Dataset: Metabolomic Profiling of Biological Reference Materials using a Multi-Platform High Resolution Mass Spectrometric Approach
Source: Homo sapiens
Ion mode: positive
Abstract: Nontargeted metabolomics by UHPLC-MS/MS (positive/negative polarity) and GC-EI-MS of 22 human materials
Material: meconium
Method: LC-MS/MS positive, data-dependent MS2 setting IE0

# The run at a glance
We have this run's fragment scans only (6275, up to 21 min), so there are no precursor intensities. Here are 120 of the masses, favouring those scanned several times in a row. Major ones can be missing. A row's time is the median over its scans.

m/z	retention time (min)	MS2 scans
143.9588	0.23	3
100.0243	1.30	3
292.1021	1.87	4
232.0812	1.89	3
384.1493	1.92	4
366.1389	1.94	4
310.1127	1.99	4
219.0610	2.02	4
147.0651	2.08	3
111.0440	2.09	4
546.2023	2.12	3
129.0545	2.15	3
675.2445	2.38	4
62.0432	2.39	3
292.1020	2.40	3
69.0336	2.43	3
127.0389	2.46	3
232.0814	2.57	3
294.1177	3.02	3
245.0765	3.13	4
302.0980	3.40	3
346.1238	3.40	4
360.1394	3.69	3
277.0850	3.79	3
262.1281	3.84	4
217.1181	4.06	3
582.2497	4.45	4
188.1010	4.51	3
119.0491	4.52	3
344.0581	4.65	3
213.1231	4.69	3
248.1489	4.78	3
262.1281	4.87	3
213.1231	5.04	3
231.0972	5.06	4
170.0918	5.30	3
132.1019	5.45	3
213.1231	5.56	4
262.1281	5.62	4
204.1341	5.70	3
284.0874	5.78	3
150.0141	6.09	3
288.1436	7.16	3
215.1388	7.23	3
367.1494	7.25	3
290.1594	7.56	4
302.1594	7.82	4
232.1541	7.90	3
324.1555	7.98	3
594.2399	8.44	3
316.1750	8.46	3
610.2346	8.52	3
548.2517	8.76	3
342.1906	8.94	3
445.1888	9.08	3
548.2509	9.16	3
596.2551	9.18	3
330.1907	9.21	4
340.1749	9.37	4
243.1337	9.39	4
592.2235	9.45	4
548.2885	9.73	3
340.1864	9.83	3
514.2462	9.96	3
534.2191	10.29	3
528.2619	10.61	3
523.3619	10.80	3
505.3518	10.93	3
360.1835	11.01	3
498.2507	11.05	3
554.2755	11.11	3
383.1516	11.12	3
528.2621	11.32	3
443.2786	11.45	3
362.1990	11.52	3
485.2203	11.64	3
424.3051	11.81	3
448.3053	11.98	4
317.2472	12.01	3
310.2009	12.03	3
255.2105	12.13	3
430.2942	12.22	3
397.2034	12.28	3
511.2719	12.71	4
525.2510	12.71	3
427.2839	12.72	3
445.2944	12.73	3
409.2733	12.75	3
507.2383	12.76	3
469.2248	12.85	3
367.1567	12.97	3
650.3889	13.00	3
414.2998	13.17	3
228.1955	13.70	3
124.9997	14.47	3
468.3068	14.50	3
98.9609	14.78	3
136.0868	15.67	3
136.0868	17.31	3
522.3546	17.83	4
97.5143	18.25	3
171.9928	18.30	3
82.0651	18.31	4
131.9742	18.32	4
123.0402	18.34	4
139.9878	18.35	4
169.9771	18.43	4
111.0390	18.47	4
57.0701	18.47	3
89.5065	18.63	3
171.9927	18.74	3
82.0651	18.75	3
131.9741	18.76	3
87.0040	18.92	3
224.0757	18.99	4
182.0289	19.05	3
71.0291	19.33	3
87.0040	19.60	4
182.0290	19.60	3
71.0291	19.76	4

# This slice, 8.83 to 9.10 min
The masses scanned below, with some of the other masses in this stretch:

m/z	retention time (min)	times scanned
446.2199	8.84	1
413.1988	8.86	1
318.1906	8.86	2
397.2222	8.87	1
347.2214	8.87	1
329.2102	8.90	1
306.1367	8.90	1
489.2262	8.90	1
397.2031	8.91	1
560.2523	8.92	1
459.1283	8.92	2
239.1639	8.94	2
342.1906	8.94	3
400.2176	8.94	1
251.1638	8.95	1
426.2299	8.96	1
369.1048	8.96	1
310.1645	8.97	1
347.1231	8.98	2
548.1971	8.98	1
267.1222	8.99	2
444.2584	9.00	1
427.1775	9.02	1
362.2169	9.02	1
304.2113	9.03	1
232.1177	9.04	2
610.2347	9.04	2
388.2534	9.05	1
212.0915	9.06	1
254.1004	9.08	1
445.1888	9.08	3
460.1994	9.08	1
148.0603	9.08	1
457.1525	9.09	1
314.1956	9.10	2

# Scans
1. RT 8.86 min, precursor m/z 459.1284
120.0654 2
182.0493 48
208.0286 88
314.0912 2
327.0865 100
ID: [M+H]+ of C16H22N6O8S, probably CSc1nc(NC(=O)NC(C(=O)O)C(C)O)c2ncn(C3OC(CO)C(O)C3O)c2n1. Confidence 0.74. Class: Purine nucleosides.
Chance of each structure for C16H22N6O8S [M+H]+:
- CSc1nc(NC(=O)NC(C(=O)O)C(C)O)c2ncn(C3OC(CO)C(O)C3O)c2n1 (0.74)
- none of these (0.26)
Peak formulas, by exact mass:
- 182.0493 C6H8N5S+
- 208.0286 C7H6N5OS+
- 327.0865 C11H15N6O4S+ (*n1cnc2c(NC(=O)NC(C(=O)O)C(C)O)nc(SC)nc21)

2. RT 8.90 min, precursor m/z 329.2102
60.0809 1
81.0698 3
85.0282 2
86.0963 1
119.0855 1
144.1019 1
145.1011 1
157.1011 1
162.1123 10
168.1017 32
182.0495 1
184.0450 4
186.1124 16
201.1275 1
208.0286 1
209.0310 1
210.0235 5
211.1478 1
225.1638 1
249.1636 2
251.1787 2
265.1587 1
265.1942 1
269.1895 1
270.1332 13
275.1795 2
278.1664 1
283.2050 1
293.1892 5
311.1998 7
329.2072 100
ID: Mass differences fit H2O to 311.1998, 2 H2O to 293.1892. By mass alone: 85.0282 C4H5O2+, 81.0698 C6H9+.

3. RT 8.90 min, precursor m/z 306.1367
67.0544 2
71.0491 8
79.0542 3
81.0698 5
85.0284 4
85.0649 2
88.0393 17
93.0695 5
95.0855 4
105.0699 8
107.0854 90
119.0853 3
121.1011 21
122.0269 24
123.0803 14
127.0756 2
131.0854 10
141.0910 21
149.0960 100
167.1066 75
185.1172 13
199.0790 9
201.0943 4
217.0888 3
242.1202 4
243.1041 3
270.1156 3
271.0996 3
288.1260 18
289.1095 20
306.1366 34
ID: Ion formula C13H24NO5S+; adduct and structure open. Confidence 0.97.
Peak formulas, by exact mass:
- 71.0491 C4H7O+
- 81.0698 C6H9+
- 85.0284 C4H5O2+
- 88.0393 C3H6NO2+
- 93.0695 C7H9+
- 105.0699 C8H9+
- 107.0854 C8H11+
- 121.1011 C9H13+
- 122.0269 C3H8NO2S+
- 123.0803 C8H11O+
- 131.0854 C10H11+
- 141.0910 C8H13O2+
- 149.0960 C10H13O+
- 167.1066 C10H15O2+
- 185.1172 C10H17O3+
- 199.0790 C10H15O2S+
- 201.0943 C10H17O2S+
- 242.1202 C12H20NO2S+ (loss of CH2O2 + H2O)
- 288.1260 C13H22NO4S+ (loss of H2O)
- 289.1095 C13H21O5S+ (loss of NH3)
- 306.1366 precursor

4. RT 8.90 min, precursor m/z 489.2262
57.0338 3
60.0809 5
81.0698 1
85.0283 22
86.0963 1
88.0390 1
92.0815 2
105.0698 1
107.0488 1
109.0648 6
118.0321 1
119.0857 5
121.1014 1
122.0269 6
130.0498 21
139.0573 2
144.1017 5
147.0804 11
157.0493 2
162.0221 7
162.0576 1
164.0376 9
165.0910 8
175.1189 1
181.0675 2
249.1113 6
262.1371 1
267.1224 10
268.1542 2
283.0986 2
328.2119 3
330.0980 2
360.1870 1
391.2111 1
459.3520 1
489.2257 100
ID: By mass alone: 144.1017 C7H14NO2+, 130.0498 C5H8NO3+, 121.1014 C9H13+, 119.0857 C9H11+, 109.0648 C7H9O+, 105.0698 C8H9+, 88.0390 C3H6NO2+, 85.0283 C4H5O2+, 60.0809 C3H10N+, 57.0338 C3H5O+. Commonly read as 85.0283 (the acylcarnitine marker), though other structures fit. Tentative formulas, best first: C22H37N2O8S+ 0.19.

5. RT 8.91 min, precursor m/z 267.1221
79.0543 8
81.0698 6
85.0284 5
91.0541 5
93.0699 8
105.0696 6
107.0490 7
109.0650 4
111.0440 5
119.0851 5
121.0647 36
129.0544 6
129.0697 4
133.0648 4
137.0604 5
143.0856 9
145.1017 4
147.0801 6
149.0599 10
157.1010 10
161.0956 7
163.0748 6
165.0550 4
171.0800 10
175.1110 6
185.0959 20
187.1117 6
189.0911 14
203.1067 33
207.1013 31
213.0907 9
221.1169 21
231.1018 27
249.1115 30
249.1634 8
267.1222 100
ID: Ion formula C14H19O5+; adduct and structure open. Confidence 0.99.
Peak formulas, by exact mass:
- 79.0543 C6H7+
- 81.0698 C6H9+
- 85.0284 C4H5O2+
- 91.0541 C7H7+
- 93.0699 C7H9+
- 105.0696 C8H9+
- 107.0490 C7H7O+
- 109.0650 C7H9O+
- 111.0440 C6H7O2+
- 119.0851 C9H11+
- 121.0647 C8H9O+
- 129.0544 C6H9O3+
- 129.0697 C10H9+
- 133.0648 C9H9O+
- 137.0604 C8H9O2+
- 143.0856 C11H11+
- 145.1017 C11H13+
- 147.0801 C10H11O+
- 149.0599 C9H9O2+
- 157.1010 C12H13+
- 161.0956 C11H13O+
- 163.0748 C10H11O2+
- 165.0550 C9H9O3+
- 171.0800 C12H11O+
- 175.1110 C12H15O+ (loss of C2H4O4)
- 185.0959 C13H13O+
- 187.1117 C13H15O+ (loss of CH4O4)
- 189.0911 C12H13O2+ (loss of C2H6O3)
- 203.1067 C13H15O2+ (loss of CH2O2 + H2O)
- 207.1013 C12H15O3+ (loss of C2H4O2)
- 213.0907 C14H13O2+ (loss of 3 H2O)
- 221.1169 C13H17O3+ (loss of CH2O2)
- 231.1018 C14H15O3+ (loss of 2 H2O)
- 249.1115 C14H17O4+ (loss of H2O)
- 267.1222 precursor

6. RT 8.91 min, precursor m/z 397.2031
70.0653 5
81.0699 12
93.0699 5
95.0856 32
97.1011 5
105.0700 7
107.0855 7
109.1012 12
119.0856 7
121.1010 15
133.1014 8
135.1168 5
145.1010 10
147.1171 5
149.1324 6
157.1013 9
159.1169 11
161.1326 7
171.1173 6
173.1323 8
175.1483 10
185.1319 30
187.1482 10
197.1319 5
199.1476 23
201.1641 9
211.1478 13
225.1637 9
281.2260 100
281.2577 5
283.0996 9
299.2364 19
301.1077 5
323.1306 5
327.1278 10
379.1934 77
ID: Likely formula C21H32O5S ([M+H]+, ion C21H33O5S+). Confidence 0.79. Class: Steroids and steroid derivatives.
Chance of each structure for C21H32O5S [M+H]+:
- CC(=O)C1=CCC2C3CCC4CC(OS(=O)(=O)O)CCC4(C)C3CCC12C (in silico) (0.09)
- CC(=O)C1CCC2C3CC=C4CCCC(OS(=O)(=O)O)C4(C)C3CCC12C (0.03)
- none of these (0.88)
Peak formulas, by exact mass:
- 81.0699 C6H9+
- 93.0699 C7H9+
- 95.0856 C7H11+
- 97.1011 C7H13+
- 105.0700 C8H9+
- 107.0855 C8H11+
- 109.1012 C8H13+
- 119.0856 C9H11+
- 121.1010 C9H13+
- 133.1014 C10H13+
- 135.1168 C10H15+
- 145.1010 C11H13+
- 147.1171 C11H15+
- 149.1324 C11H17+
- 157.1013 C12H13+
- 159.1169 C12H15+
- 161.1326 C12H17+
- 171.1173 C13H15+
- 173.1323 C13H17+
- 175.1483 C13H19+
- 185.1319 C14H17+
- 187.1482 C14H19+
- 197.1319 C15H17+
- 199.1476 C15H19+
- 201.1641 C15H21+
- 211.1478 C16H19+
- 225.1637 C17H21+
- 283.0996 C14H19O4S+
- 299.2364 C21H31O+ (loss of H2O4S)
- 323.1306 C17H23O4S+ (loss of C4H10O)
- 379.1934 C21H31O4S+ (loss of H2O)

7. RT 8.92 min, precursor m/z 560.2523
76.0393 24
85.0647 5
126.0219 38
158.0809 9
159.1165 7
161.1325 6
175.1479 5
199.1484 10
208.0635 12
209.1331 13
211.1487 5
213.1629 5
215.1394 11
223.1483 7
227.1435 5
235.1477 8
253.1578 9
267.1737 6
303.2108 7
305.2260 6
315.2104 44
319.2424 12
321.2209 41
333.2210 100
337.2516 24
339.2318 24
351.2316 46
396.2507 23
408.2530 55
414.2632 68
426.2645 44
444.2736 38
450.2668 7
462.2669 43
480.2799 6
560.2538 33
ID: By mass alone: 161.1325 C12H17+, 159.1165 C12H15+, 158.0809 C7H12NO3+, 85.0647 C5H9O+, 76.0393 C2H6NO2+.

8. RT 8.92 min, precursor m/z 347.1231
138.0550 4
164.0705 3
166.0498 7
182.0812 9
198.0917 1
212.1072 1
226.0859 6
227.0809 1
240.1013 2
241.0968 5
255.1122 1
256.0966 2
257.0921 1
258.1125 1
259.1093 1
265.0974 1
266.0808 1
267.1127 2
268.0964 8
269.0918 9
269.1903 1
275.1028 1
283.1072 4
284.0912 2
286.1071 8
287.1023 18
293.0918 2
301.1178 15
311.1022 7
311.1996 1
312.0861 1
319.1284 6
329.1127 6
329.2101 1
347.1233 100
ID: Likely formula C17H18N2O6 ([M+H]+, ion C17H19N2O6+). Confidence 0.81.
Peak formulas, by exact mass:
- 138.0550 C7H8NO2+
- 164.0705 C9H10NO2+
- 166.0498 C8H8NO3+
- 182.0812 C9H12NO3+
- 226.0859 C14H12NO2+
- 240.1013 C15H14NO2+
- 241.0968 C14H13N2O2+
- 255.1122 C15H15N2O2+ (loss of C2H4O4)
- 256.0966 C15H14NO3+ (loss of C2H5NO3)
- 258.1125 C15H16NO3+ (loss of C2H3NO3)
- 266.0808 C16H12NO3+
- 267.1127 C16H15N2O2+ (loss of CH4O4)
- 268.0964 C16H14NO3+ (loss of CH5NO3)
- 269.0918 C15H13N2O3+ (loss of C2H6O3)
- 275.1028 C14H15N2O4+ (loss of C3H4O2)
- 283.1072 C16H15N2O3+ (loss of CH2O2 + H2O)
- 284.0912 C16H14NO4+ (loss of CH5NO2)
- 286.1071 C16H16NO4+ (loss of CH3NO2)
- 287.1023 C15H15N2O4+ (loss of C2H4O2)
- 293.0918 C17H13N2O3+ (loss of 3 H2O)
- 301.1178 C16H17N2O4+ (loss of CH2O2)
- 311.1022 C17H15N2O4+ (loss of 2 H2O)
- 312.0861 C17H14NO5+ (loss of H2O + NH3)
- 319.1284 C16H19N2O5+ (loss of CO)
- 329.1127 C17H17N2O5+ (loss of H2O)
- 347.1233 precursor

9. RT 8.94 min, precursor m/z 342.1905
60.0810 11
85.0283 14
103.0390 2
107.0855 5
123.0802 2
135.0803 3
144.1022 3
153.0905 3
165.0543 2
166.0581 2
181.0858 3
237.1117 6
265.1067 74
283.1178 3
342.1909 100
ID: Ion formula probably C17H28NO6+. Confidence 0.74.
Peak formulas, by exact mass:
- 60.0810 C3H10N+
- 85.0283 C4H5O2+
- 107.0855 C8H11+
- 135.0803 C9H11O+
- 237.1117 C13H17O4+
- 265.1067 C14H17O5+
- 283.1178 C14H19O6+ (loss of C3H9N)
- 342.1909 precursor

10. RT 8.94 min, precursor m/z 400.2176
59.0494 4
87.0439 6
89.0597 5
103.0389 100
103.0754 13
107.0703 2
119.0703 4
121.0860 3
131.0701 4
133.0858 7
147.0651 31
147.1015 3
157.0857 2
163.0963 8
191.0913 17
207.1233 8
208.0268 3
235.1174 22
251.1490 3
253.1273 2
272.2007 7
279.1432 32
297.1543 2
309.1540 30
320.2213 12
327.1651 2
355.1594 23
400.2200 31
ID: Likely formula C16H30O10 ([M+NH4]+, ion C16H34NO10+). Confidence 0.91.
Chance of each structure for C16H30O10 [M+NH4]+:
- COC(=O)CCOCCOCCOCCOCCOCCOCC(=O)O (0.14)
- CCOC(=O)COCCOCCOCCOCCOCCOCC(=O)O (in silico) (0.11)
- none of these (0.75)
Peak formulas, by exact mass:
- 59.0494 C3H7O+
- 87.0439 C4H7O2+
- 89.0597 C4H9O2+
- 103.0389 C4H7O3+
- 103.0754 C5H11O2+
- 133.0858 C6H13O3+
- 147.0651 C6H11O4+
- 163.0963 C7H15O4+
- 191.0913 C8H15O5+
- 207.1233 C9H19O5+
- 235.1174 C10H19O6+
- 279.1432 C12H23O7+
- 309.1540 C13H25O8+ (loss of C3H9NO2)
- 355.1594 C14H27O10+ (loss of C2H7N)
- 400.2200 precursor

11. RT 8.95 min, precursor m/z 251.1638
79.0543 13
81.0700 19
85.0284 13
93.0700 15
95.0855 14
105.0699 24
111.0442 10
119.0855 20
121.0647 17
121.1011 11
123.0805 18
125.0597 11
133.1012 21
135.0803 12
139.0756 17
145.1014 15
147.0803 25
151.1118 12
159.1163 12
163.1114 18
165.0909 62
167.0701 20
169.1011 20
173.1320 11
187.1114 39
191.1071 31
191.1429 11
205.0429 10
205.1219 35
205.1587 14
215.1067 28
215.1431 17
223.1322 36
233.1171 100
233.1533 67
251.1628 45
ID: Ion formula C15H23O3+; adduct and structure open. Confidence 0.99.
Peak formulas, by exact mass:
- 79.0543 C6H7+
- 81.0700 C6H9+
- 85.0284 C4H5O2+
- 93.0700 C7H9+
- 95.0855 C7H11+
- 105.0699 C8H9+
- 111.0442 C6H7O2+
- 119.0855 C9H11+
- 121.0647 C8H9O+
- 121.1011 C9H13+
- 123.0805 C8H11O+
- 125.0597 C7H9O2+
- 133.1012 C10H13+
- 135.0803 C9H11O+
- 139.0756 C8H11O2+
- 145.1014 C11H13+
- 147.0803 C10H11O+
- 151.1118 C10H15O+
- 159.1163 C12H15+ (loss of C3H8O3)
- 163.1114 C11H15O+ (loss of C4H8O2)
- 165.0909 C10H13O2+ (loss of C5H10O)
- 167.0701 C9H11O3+ (loss of C6H12)
- 169.1011 C13H13+
- 173.1320 C13H17+ (loss of C2H6O3)
- 187.1114 C13H15O+
- 191.1071 C12H15O2+ (loss of C3H8O)
- 191.1429 C13H19O+ (loss of C2H4O2)
- 205.1219 C13H17O2+ (loss of C2H6O)
- 205.1587 C14H21O+ (loss of CH2O2)
- 215.1431 C15H19O+ (loss of 2 H2O)
- 223.1322 C13H19O3+ (loss of C2H4)
- 233.1533 C15H21O2+ (loss of H2O)
- 251.1628 precursor

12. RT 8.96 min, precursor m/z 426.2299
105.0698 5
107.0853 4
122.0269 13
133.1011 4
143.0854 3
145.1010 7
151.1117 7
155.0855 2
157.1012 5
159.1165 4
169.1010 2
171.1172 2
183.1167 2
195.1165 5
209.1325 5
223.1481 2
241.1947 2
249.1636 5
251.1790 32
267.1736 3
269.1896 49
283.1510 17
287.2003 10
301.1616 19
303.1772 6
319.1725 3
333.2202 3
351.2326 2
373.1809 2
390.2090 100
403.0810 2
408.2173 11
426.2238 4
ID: Ion formula probably C22H36NO5S+. Confidence 0.77.
Peak formulas, by exact mass:
- 105.0698 C8H9+
- 107.0853 C8H11+
- 122.0269 C3H8NO2S+
- 145.1010 C11H13+
- 151.1117 C10H15O+
- 157.1012 C12H13+
- 159.1165 C12H15+
- 195.1165 C15H15+
- 209.1325 C16H17+
- 249.1636 C19H21+
- 251.1790 C19H23+
- 269.1896 C19H25O+
- 283.1510 C19H23S+
- 287.2003 C19H27O2+
- 301.1616 C19H25OS+
- 303.1772 C19H27OS+
- 390.2090 C22H32NO3S+ (loss of 2 H2O)

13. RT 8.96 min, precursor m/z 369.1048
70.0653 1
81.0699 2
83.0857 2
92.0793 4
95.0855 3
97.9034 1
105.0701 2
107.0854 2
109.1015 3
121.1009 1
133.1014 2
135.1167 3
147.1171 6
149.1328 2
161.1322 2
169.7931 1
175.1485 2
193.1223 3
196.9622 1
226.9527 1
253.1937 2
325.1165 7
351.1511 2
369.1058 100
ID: Elutes with scan 8, and together they fit one molecule, C17H18N2O6, as [M+H]+ there and [M+Na]+ here. So this ion is probably C17H18N2NaO6+.
Peak formulas, by exact mass:
- 70.0653 C4H8N+
- 81.0699 C6H9+
- 83.0857 C6H11+
- 95.0855 C7H11+
- 105.0701 C8H9+
- 107.0854 C8H11+
- 109.1015 C8H13+
- 121.1009 C9H13+
- 133.1014 C10H13+
- 135.1167 C10H15+
- 147.1171 C11H15+
- 325.1165 C16H18N2NaO4+ (loss of CO2)
- 369.1058 precursor

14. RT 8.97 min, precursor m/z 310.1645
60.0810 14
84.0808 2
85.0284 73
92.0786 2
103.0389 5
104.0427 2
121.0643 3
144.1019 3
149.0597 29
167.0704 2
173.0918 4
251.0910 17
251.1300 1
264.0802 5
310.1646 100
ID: Ion formula C16H24NO5+; adduct and structure open. Confidence 0.94.
Peak formulas, by exact mass:
- 60.0810 C3H10N+
- 85.0284 C4H5O2+
- 103.0389 C4H7O3+
- 121.0643 C8H9O+
- 149.0597 C9H9O2+
- 251.0910 C13H15O5+ (loss of C3H9N)
- 310.1646 precursor

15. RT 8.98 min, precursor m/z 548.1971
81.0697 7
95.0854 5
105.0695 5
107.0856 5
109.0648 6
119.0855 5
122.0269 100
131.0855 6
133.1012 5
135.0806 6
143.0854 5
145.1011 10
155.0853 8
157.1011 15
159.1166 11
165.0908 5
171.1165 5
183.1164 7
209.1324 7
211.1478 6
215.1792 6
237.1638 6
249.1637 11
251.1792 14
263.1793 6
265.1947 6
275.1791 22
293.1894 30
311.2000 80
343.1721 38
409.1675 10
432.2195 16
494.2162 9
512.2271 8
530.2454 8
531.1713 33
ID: Mass differences fit NH3 to 531.1713. By mass alone: 171.1165 C13H15+, 159.1166 C12H15+, 157.1011 C12H13+, 155.0853 C12H11+, 145.1011 C11H13+, 135.0806 C9H11O+, 133.1012 C10H13+, 131.0855 C10H11+, 119.0855 C9H11+, 109.0648 C7H9O+, 107.0856 C8H11+, 105.0695 C8H9+, 81.0697 C6H9+. Tentative formulas, best first: C27H35ClN3O5S+ 0.11.

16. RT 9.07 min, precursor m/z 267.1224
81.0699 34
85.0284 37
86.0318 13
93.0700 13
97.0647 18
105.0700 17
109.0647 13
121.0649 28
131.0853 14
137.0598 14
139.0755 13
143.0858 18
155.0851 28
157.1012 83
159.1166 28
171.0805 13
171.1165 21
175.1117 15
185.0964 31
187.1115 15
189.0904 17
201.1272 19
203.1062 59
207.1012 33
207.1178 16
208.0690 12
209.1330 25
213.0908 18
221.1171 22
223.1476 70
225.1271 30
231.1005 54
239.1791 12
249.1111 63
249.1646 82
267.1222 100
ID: Ion formula C14H19O5+; adduct and structure open. Confidence 0.98.
Peak formulas, by exact mass:
- 81.0699 C6H9+
- 85.0284 C4H5O2+
- 93.0700 C7H9+
- 97.0647 C6H9O+
- 105.0700 C8H9+
- 109.0647 C7H9O+
- 121.0649 C8H9O+
- 131.0853 C10H11+
- 137.0598 C8H9O2+
- 139.0755 C8H11O2+
- 143.0858 C11H11+
- 155.0851 C12H11+
- 157.1012 C12H13+
- 159.1166 C12H15+
- 171.0805 C12H11O+
- 171.1165 C13H15+ (loss of CH4O5)
- 175.1117 C12H15O+ (loss of C2H4O4)
- 185.0964 C13H13O+
- 187.1115 C13H15O+ (loss of CH4O4)
- 189.0904 C12H13O2+ (loss of C2H6O3)
- 203.1062 C13H15O2+ (loss of CH2O2 + H2O)
- 207.1012 C12H15O3+ (loss of C2H4O2)
- 213.0908 C14H13O2+ (loss of 3 H2O)
- 221.1171 C13H17O3+ (loss of CH2O2)
- 249.1111 C14H17O4+ (loss of H2O)
- 267.1222 precursor

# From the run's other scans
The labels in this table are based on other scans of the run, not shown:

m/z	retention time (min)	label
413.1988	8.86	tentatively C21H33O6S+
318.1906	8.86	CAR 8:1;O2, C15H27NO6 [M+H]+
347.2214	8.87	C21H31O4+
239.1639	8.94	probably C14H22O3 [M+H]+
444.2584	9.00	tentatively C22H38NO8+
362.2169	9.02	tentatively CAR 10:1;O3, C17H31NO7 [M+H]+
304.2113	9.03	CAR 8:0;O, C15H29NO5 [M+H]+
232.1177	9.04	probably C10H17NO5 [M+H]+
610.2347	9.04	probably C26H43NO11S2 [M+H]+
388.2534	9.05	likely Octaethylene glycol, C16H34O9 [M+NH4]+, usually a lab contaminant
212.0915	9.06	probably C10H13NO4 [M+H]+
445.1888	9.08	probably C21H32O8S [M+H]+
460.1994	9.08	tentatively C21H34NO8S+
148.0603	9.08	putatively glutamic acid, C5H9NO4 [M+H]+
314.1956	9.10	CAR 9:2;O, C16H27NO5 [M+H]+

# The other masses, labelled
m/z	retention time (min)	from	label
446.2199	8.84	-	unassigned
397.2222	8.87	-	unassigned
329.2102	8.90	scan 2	unassigned
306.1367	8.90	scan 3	C13H24NO5S+
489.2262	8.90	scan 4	unassigned
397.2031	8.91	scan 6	probably C21H32O5S [M+H]+
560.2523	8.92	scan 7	unassigned
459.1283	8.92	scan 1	likely CSc1nc(NC(=O)NC(C(=O)O)C(C)O)c2ncn(C3OC(CO)C(O)C3O)c2n1, C16H22N6O8S [M+H]+
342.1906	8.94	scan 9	tentatively C17H28NO6+
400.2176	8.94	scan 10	probably C16H30O10 [M+NH4]+
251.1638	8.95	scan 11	C15H23O3+
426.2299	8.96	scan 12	tentatively C22H36NO5S+
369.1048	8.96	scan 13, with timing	probably [M+Na]+ of the molecule that gives 347.1231 (C17H18N2O6)
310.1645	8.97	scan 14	C16H24NO5+
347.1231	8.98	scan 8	probably C17H18N2O6 [M+H]+
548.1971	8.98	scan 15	unassigned
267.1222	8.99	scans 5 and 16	C14H19O5+
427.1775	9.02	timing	probably [M+H-H2O]+ of the molecule that gives 445.1888 (C21H32O8S)
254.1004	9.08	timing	probably [M+Na]+ of the molecule that gives 232.1177 (C10H17NO5)
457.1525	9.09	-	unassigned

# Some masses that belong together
- At 8.98 min, 2 masses probably come from one molecule, C17H18N2O6: 347.1231 [M+H]+ and 369.1048 [M+Na]+.
- At 9.04 min, 2 masses probably come from one molecule, C10H17NO5: 232.1177 [M+H]+ and 254.1004 [M+Na]+.
- At 9.08 min, 2 masses probably come from one molecule, C21H32O8S: 445.1888 [M+H]+ and 427.1775 [M+H-H2O]+.